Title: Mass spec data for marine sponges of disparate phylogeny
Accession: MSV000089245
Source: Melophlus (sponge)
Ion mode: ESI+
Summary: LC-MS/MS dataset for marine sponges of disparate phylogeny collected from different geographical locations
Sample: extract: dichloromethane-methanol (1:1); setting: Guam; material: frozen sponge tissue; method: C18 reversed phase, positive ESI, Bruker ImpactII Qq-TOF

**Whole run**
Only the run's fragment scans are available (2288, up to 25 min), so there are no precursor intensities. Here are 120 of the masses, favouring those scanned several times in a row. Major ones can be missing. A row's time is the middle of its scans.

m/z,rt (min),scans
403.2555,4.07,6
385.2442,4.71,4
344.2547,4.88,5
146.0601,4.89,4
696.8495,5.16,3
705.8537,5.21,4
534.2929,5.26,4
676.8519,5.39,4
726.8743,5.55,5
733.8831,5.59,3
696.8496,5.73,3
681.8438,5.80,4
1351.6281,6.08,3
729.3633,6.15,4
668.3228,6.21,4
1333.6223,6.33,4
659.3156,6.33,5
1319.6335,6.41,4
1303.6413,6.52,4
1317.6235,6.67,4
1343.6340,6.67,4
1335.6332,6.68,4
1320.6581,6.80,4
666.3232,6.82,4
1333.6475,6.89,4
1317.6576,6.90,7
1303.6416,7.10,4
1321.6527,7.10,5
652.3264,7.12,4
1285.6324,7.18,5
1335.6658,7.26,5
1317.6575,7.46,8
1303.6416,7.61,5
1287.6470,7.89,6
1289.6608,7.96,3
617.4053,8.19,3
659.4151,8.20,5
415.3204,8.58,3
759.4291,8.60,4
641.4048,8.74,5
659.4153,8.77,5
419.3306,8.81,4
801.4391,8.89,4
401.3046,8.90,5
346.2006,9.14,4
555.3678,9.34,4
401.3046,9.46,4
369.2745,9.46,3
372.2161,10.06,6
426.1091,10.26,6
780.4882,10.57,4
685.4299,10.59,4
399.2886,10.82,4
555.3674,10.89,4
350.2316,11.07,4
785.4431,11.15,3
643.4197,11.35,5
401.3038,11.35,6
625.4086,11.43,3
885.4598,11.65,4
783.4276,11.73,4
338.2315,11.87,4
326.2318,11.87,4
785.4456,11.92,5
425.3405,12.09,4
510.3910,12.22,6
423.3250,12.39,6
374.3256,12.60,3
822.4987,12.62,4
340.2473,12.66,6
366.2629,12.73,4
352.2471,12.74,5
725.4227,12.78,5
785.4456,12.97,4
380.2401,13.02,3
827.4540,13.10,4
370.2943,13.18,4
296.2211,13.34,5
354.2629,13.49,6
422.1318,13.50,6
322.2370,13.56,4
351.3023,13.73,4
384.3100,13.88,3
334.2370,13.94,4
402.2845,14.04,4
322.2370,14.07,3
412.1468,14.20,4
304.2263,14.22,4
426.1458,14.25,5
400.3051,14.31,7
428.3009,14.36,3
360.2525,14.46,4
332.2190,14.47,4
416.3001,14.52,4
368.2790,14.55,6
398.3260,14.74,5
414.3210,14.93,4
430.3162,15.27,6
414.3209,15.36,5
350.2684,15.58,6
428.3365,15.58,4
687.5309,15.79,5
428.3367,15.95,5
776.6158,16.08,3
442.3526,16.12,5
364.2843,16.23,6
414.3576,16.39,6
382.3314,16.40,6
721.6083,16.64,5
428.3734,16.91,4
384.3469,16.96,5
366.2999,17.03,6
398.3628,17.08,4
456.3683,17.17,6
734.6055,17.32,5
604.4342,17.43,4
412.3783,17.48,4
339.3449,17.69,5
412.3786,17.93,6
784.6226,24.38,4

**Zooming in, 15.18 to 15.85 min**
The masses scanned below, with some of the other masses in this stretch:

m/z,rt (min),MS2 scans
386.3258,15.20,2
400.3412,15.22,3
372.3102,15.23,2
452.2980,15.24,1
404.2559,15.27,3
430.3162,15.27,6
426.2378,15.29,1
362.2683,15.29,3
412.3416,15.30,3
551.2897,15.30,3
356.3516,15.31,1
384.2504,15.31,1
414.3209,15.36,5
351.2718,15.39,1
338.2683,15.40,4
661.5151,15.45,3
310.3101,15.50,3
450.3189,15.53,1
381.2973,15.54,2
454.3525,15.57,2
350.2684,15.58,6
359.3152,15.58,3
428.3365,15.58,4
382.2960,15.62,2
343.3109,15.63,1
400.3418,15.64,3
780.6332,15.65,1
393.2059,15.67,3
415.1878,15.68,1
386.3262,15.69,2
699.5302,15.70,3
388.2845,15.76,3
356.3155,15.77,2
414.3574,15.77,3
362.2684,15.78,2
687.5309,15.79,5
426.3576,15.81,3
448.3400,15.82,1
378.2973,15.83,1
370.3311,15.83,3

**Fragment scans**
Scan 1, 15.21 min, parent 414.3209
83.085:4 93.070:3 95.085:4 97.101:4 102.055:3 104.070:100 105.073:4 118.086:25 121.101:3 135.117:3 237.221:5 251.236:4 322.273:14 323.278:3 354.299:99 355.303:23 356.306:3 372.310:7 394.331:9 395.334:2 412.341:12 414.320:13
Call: Composition C23H44NO5+; not identified further. Estimated probability 0.96. Likely class: Carboxylic acids and derivatives.
Peak assignments: 414.320: C23H44NO5+ (precursor); 372.310: C21H42NO4+ (loss of C2H2O); 354.299: C21H40NO3+ (loss of C2H4O2); 322.273: C20H36NO2+ (loss of C3H8O3); 237.221: C16H29O+; 118.086: C5H12NO2+; 104.070: C4H10NO2+; 95.085: C7H11+

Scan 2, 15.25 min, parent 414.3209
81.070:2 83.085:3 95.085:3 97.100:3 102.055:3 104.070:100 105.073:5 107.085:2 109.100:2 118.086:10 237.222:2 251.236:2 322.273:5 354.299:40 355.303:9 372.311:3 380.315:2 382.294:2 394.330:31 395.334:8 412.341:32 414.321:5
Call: Composition C23H44NO5+; not identified further. Estimated probability 0.96. Likely class: Carboxylic acids and derivatives.
Peak assignments: 414.321: C23H44NO5+ (precursor); 354.299: C21H40NO3+ (loss of C2H4O2); 322.273: C20H36NO2+ (loss of C3H8O3); 118.086: C5H12NO2+; 104.070: C4H10NO2+

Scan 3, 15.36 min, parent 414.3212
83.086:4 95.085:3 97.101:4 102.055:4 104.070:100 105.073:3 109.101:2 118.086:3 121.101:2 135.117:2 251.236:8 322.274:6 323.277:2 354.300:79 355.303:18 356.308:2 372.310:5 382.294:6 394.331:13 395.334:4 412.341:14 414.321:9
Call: Composition C23H44NO5+; not identified further. Estimated probability 0.96. Likely class: Carboxylic acids and derivatives.
Peak assignments: 414.321: C23H44NO5+ (precursor); 382.294: C22H40NO4+ (loss of CH4O); 372.310: C21H42NO4+ (loss of C2H2O); 354.300: C21H40NO3+ (loss of C2H4O2); 322.274: C20H36NO2+ (loss of C3H8O3); 251.236: C17H31O+; 104.070: C4H10NO2+; 97.101: C7H13+

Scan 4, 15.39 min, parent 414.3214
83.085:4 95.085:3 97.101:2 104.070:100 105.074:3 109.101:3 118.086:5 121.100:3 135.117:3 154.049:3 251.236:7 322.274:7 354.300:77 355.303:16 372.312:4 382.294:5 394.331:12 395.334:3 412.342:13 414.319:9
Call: Composition C23H44NO5+; not identified further. Estimated probability 0.96. Likely class: Carboxylic acids and derivatives.
Peak assignments: 414.319: C23H44NO5+ (precursor); 382.294: C22H40NO4+ (loss of CH4O); 354.300: C21H40NO3+ (loss of C2H4O2); 322.274: C20H36NO2+ (loss of C3H8O3); 251.236: C17H31O+; 118.086: C5H12NO2+; 104.070: C4H10NO2+

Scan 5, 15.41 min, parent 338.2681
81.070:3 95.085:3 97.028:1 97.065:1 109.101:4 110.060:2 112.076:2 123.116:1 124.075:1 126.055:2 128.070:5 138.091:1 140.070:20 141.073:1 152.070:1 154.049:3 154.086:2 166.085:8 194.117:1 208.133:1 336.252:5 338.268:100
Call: Composition C20H36NO3+; not identified further. Estimated probability 1.00.
Peak assignments: 338.268: C20H36NO3+ (precursor); 208.133: C12H18NO2+; 194.117: C11H16NO2+; 166.085: C9H12NO2+; 154.086: C8H12NO2+; 154.049: C7H8NO3+; 152.070: C8H10NO2+; 140.070: C7H10NO2+; 138.091: C8H12NO+; 128.070: C6H10NO2+; 126.055: C6H8NO2+; 124.075: C7H10NO+; 123.116: C9H15+; 112.076: C6H10NO+; 110.060: C6H8NO+; 109.101: C8H13+; 97.065: C6H9O+; 97.028: C5H5O2+; 95.085: C7H11+; 81.070: C6H9+

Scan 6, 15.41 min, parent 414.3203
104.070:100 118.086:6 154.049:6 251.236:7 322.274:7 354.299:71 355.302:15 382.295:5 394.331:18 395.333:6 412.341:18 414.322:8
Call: Composition C23H44NO5+; not identified further. Estimated probability 0.96. Likely class: Carboxylic acids and derivatives.
Peak assignments: 414.322: C23H44NO5+ (precursor); 382.295: C22H40NO4+ (loss of CH4O); 354.299: C21H40NO3+ (loss of C2H4O2); 322.274: C20H36NO2+ (loss of C3H8O3); 251.236: C17H31O+; 154.049: C7H8NO3+; 118.086: C5H12NO2+; 104.070: C4H10NO2+

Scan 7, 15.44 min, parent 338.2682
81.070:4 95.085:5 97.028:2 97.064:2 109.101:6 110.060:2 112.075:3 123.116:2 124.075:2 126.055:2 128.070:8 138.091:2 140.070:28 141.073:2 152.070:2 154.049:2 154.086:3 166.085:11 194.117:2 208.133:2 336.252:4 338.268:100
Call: Composition C20H36NO3+; not identified further. Estimated probability 1.00.
Peak assignments: 338.268: C20H36NO3+ (precursor); 208.133: C12H18NO2+; 194.117: C11H16NO2+; 166.085: C9H12NO2+; 154.086: C8H12NO2+; 154.049: C7H8NO3+; 152.070: C8H10NO2+; 140.070: C7H10NO2+; 138.091: C8H12NO+; 128.070: C6H10NO2+; 126.055: C6H8NO2+; 124.075: C7H10NO+; 123.116: C9H15+; 112.075: C6H10NO+; 110.060: C6H8NO+; 109.101: C8H13+; 97.064: C6H9O+; 97.028: C5H5O2+; 95.085: C7H11+; 81.070: C6H9+

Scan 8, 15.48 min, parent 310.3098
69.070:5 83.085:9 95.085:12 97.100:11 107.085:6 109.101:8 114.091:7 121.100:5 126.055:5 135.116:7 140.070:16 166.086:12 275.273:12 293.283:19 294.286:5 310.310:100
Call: Composition C20H40NO+; not identified further. Estimated probability 0.99.
Peak assignments: 310.310: C20H40NO+ (precursor); 293.283: C20H37O+ (loss of NH3); 275.273: C20H35+ (loss of H2O + NH3); 121.100: C9H13+; 114.091: C6H12NO+; 109.101: C8H13+; 107.085: C8H11+; 97.100: C7H13+; 95.085: C7H11+; 83.085: C6H11+; 69.070: C5H9+

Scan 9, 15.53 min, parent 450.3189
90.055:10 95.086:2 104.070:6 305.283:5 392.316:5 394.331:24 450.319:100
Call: Composition C24H45NNaO5+; not identified further. This ion alone may not settle the call. Estimated probability 0.91.
Peak assignments: 450.319: C24H45NNaO5+ (precursor); 392.316: C24H42NO3+; 104.070: C4H10NO2+; 95.086: C7H11+; 90.055: C3H8NO2+

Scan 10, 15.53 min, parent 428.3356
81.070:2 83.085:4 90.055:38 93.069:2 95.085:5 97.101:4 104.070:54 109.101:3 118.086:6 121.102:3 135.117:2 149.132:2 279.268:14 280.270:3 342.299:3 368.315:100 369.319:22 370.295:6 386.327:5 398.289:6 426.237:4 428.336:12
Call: Composition C24H46NO5+; not identified further. Estimated probability 0.93.
Peak assignments: 428.336: C24H46NO5+ (precursor); 398.289: C22H40NO5+ (loss of C2H6); 386.327: C22H44NO4+ (loss of C2H2O); 370.295: C21H40NO4+ (loss of C3H6O); 368.315: C22H42NO3+ (loss of C2H4O2); 279.268: C19H35O+; 118.086: C5H12NO2+; 104.070: C4H10NO2+; 95.085: C7H11+; 90.055: C3H8NO2+; 83.085: C6H11+

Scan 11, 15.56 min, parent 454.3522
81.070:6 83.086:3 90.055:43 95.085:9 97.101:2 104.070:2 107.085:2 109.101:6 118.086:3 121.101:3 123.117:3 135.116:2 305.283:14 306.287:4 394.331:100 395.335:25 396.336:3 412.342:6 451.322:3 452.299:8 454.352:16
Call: Ion C26H48NO5+, likely [M+H]+ of C26H47NO5; structure open. Estimated probability 0.92.
Peak assignments: 454.352: C26H48NO5+ (precursor); 412.342: C24H46NO4+ (loss of C2H2O); 394.331: C24H44NO3+ (loss of C2H4O2); 305.283: C21H37O+; 109.101: C8H13+; 95.085: C7H11+; 90.055: C3H8NO2+; 81.070: C6H9+

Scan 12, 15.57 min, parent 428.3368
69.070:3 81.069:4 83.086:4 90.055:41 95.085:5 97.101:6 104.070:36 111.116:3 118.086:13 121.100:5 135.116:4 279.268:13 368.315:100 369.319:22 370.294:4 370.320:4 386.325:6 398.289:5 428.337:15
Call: Composition C24H46NO5+; not identified further. Estimated probability 0.93.
Peak assignments: 428.337: C24H46NO5+ (precursor); 398.289: C22H40NO5+ (loss of C2H6); 386.325: C22H44NO4+ (loss of C2H2O); 370.294: C21H40NO4+ (loss of C3H6O); 368.315: C22H42NO3+ (loss of C2H4O2); 279.268: C19H35O+; 135.116: C10H15+; 121.100: C9H13+; 118.086: C5H12NO2+; 104.070: C4H10NO2+; 97.101: C7H13+; 95.085: C7H11+; 90.055: C3H8NO2+; 83.086: C6H11+

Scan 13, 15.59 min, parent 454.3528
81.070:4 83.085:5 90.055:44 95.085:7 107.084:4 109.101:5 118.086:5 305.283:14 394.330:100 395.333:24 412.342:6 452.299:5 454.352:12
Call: Ion C26H48NO5+, likely [M+H]+ of C26H47NO5; structure open. Estimated probability 0.92. Likely class: Carboxylic acids and derivatives.
Peak assignments: 454.352: C26H48NO5+ (precursor); 412.342: C24H46NO4+ (loss of C2H2O); 394.330: C24H44NO3+ (loss of C2H4O2); 305.283: C21H37O+; 118.086: C5H12NO2+; 109.101: C8H13+; 95.085: C7H11+; 90.055: C3H8NO2+; 83.085: C6H11+; 81.070: C6H9+

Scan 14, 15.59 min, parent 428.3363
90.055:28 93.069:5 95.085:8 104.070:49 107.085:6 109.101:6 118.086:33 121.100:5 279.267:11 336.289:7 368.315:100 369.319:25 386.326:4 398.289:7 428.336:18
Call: Composition C24H46NO5+; not identified further. Estimated probability 0.93.
Peak assignments: 428.336: C24H46NO5+ (precursor); 398.289: C22H40NO5+ (loss of C2H6); 386.326: C22H44NO4+ (loss of C2H2O); 368.315: C22H42NO3+ (loss of C2H4O2); 336.289: C21H38NO2+ (loss of C3H8O3); 279.267: C19H35O+; 118.086: C5H12NO2+; 109.101: C8H13+; 107.085: C8H11+; 104.070: C4H10NO2+; 95.085: C7H11+; 93.069: C7H9+; 90.055: C3H8NO2+

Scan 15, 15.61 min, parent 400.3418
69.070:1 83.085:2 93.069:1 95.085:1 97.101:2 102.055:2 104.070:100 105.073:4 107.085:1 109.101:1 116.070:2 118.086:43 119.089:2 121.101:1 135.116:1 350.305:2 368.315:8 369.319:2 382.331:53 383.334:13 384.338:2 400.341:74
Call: Composition C23H46NO4+; not identified further. Estimated probability 1.00. Likely class: Carboxylic acids and derivatives.
Peak assignments: 400.341: C23H46NO4+ (precursor); 382.331: C23H44NO3+ (loss of H2O); 368.315: C22H42NO3+ (loss of CH4O); 118.086: C5H12NO2+; 104.070: C4H10NO2+

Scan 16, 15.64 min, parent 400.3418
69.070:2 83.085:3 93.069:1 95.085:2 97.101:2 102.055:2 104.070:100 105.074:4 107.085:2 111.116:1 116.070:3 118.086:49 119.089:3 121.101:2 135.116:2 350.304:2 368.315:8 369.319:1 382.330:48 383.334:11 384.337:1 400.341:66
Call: Composition C23H46NO4+; not identified further. Estimated probability 1.00. Likely class: Carboxylic acids and derivatives.
Peak assignments: 400.341: C23H46NO4+ (precursor); 382.330: C23H44NO3+ (loss of H2O); 368.315: C22H42NO3+ (loss of CH4O); 118.086: C5H12NO2+; 104.070: C4H10NO2+

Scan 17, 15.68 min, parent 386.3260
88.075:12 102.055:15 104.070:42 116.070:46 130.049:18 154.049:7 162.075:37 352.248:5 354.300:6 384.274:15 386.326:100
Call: Composition C22H44NO4+; not identified further. Estimated probability 1.00.
Peak assignments: 386.326: C22H44NO4+ (precursor); 354.300: C21H40NO3+ (loss of CH4O); 162.075: C6H12NO4+; 130.049: C5H8NO3+; 116.070: C5H10NO2+; 104.070: C4H10NO2+; 102.055: C4H8NO2+; 88.075: C4H10NO+

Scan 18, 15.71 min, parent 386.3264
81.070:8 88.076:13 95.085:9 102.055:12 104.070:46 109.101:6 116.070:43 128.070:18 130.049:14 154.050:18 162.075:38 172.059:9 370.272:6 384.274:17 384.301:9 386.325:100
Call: Composition C22H44NO4+; not identified further. Estimated probability 1.00.
Peak assignments: 386.325: C22H44NO4+ (precursor); 162.075: C6H12NO4+; 130.049: C5H8NO3+; 128.070: C6H10NO2+; 116.070: C5H10NO2+; 109.101: C8H13+; 104.070: C4H10NO2+; 102.055: C4H8NO2+; 95.085: C7H11+; 88.076: C4H10NO+; 81.070: C6H9+

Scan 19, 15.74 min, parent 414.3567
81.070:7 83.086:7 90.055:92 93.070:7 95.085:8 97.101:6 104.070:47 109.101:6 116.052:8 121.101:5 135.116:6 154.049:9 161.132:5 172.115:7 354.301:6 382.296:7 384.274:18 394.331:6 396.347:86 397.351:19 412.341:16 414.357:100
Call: Composition C24H48NO4+; not identified further. Estimated probability 1.00.
Peak assignments: 414.357: C24H48NO4+ (precursor); 396.347: C24H46NO3+ (loss of H2O); 354.301: C21H40NO3+ (loss of C3H8O); 161.132: C12H17+; 135.116: C10H15+; 121.101: C9H13+; 109.101: C8H13+; 104.070: C4H10NO2+; 97.101: C7H13+; 95.085: C7H11+; 93.070: C7H9+; 90.055: C3H8NO2+; 83.086: C6H11+; 81.070: C6H9+

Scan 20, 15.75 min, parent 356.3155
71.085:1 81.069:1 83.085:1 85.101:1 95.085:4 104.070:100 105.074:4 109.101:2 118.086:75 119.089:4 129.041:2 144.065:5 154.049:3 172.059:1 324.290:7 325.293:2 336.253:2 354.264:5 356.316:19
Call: Ion C21H42NO3+, likely [M+H]+ of C21H41NO3; structure open. Estimated probability 0.97.
Peak assignments: 356.316: C21H42NO3+ (precursor); 324.290: C20H38NO2+ (loss of CH4O); 144.065: C6H10NO3+; 118.086: C5H12NO2+; 104.070: C4H10NO2+

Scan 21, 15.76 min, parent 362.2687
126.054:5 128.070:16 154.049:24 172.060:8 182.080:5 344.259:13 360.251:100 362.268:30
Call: Composition C22H36NO3+; not identified further. This scan alone may not settle the call.

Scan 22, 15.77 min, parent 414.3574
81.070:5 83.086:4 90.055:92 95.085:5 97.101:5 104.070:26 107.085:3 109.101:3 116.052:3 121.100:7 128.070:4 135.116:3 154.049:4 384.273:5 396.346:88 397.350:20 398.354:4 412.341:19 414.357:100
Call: Composition C24H48NO4+; not identified further. Estimated probability 1.00.
Peak assignments: 414.357: C24H48NO4+ (precursor); 396.346: C24H46NO3+ (loss of H2O); 128.070: C6H10NO2+; 121.100: C9H13+; 104.070: C4H10NO2+; 97.101: C7H13+; 95.085: C7H11+; 90.055: C3H8NO2+; 83.086: C6H11+; 81.070: C6H9+

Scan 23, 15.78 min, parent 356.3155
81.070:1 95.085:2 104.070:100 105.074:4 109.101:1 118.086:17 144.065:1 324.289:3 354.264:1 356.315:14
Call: Composition C21H42NO3+; not identified further. Estimated probability 1.00. Likely class: Carboxylic acids and derivatives.
Peak assignments: 356.315: C21H42NO3+ (precursor); 118.086: C5H12NO2+; 104.070: C4H10NO2+

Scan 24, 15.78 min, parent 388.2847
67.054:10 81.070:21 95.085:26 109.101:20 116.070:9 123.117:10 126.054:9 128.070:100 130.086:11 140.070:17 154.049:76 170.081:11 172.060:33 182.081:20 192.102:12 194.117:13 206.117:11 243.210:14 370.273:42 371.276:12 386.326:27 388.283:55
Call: Ion C24H38NO3+, likely [M+H]+ of C24H37NO3; structure open. Estimated probability 0.88.
Peak assignments: 388.283: C24H38NO3+ (precursor); 370.273: C24H36NO2+ (loss of H2O); 243.210: C18H27+; 206.117: C12H16NO2+; 194.117: C11H16NO2+; 192.102: C11H14NO2+; 182.081: C9H12NO3+; 170.081: C8H12NO3+; 154.049: C7H8NO3+; 140.070: C7H10NO2+; 130.086: C6H12NO2+; 128.070: C6H10NO2+; 126.054: C6H8NO2+; 123.117: C9H15+; 116.070: C5H10NO2+; 109.101: C8H13+; 95.085: C7H11+; 81.070: C6H9+; 67.054: C5H7+

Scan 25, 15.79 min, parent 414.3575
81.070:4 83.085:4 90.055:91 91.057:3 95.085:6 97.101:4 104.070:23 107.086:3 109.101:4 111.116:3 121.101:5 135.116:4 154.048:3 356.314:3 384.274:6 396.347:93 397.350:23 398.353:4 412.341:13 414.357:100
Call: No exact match. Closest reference: Ala-C21:0, CCCCCCCCCCCCCCCCCCCCC(=O)NC(C)C(=O)O ([M+H]+ 398.3629), shifted by +15.9949 (+O). That gives C24H47NO4 ([M+H]+). The scaffold is a hypothesis.
Peak assignments: 414.357: C24H48NO4+ (precursor); 396.347: C24H46NO3+ (loss of H2O); 135.116: C10H15+; 121.101: C9H13+; 111.116: C8H15+; 109.101: C8H13+; 107.086: C8H11+; 97.101: C7H13+; 95.085: C7H11+; 90.055: C3H8NO2+; 83.085: C6H11+; 81.070: C6H9+

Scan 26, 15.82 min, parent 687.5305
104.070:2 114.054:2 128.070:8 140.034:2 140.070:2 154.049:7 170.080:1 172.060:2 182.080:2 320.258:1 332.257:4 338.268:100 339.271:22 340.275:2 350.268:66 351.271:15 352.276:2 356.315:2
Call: Best ion formula, uncertain: C39H76O7P+. This ion alone may not settle the call.

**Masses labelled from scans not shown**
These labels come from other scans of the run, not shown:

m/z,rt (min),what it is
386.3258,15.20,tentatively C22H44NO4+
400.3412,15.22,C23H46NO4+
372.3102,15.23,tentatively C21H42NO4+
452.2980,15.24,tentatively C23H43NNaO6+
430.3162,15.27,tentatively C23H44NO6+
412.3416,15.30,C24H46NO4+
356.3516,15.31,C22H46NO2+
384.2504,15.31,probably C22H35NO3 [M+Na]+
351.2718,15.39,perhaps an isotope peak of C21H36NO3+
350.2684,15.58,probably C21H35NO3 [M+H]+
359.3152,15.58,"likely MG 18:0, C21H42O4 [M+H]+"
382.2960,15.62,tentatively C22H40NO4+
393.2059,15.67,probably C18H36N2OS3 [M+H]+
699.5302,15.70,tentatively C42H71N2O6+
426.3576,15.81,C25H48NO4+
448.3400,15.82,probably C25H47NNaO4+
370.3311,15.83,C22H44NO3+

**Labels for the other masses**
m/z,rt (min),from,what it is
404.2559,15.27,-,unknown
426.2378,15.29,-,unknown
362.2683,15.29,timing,probably [M+H]+ of the molecule that gives 384.2504 (C22H35NO3)
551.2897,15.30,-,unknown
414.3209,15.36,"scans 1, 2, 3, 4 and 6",C23H44NO5+
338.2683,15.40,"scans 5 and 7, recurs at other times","C20H36NO3+ (perhaps background, or a peak's tail)"
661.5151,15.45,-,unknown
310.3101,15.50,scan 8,C20H40NO+
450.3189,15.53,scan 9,probably C24H45NNaO5+
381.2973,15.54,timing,probably [M+Na]+ of the molecule that gives 359.3152 (likely MG 18:0)
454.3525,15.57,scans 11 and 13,probably C26H47NO5 [M+H]+
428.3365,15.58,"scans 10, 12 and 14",C24H46NO5+
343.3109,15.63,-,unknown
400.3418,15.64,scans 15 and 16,C23H46NO4+
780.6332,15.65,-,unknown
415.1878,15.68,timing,probably [M+Na]+ of the molecule that gives 393.2059 (C18H36N2OS3)
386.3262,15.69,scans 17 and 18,C22H44NO4+
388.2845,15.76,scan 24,probably C24H37NO3 [M+H]+
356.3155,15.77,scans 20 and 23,probably C21H41NO3 [M+H]+
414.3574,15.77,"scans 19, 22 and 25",probably C24H47NO4 [M+H]+
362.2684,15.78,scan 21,probably C22H36NO3+
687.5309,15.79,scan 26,tentatively C39H76O7P+
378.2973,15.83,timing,probably [M+Na]+ of the molecule that gives 356.3155 (C21H41NO3)

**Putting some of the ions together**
- At 15.31 min, 2 masses probably come from one molecule, C22H35NO3: 384.2504 [M+Na]+ and 362.2683 [M+H]+.
- At 15.58 min, 2 masses probably come from one molecule, likely MG 18:0 (C21H42O4): 359.3152 [M+H]+ and 381.2973 [M+Na]+.
- At 15.67 min, 2 masses probably come from one molecule, C18H36N2OS3: 393.2059 [M+H]+ and 415.1878 [M+Na]+.
- At 15.77 min, 2 masses probably come from one molecule, C21H41NO3: 356.3155 [M+H]+ and 378.2973 [M+Na]+.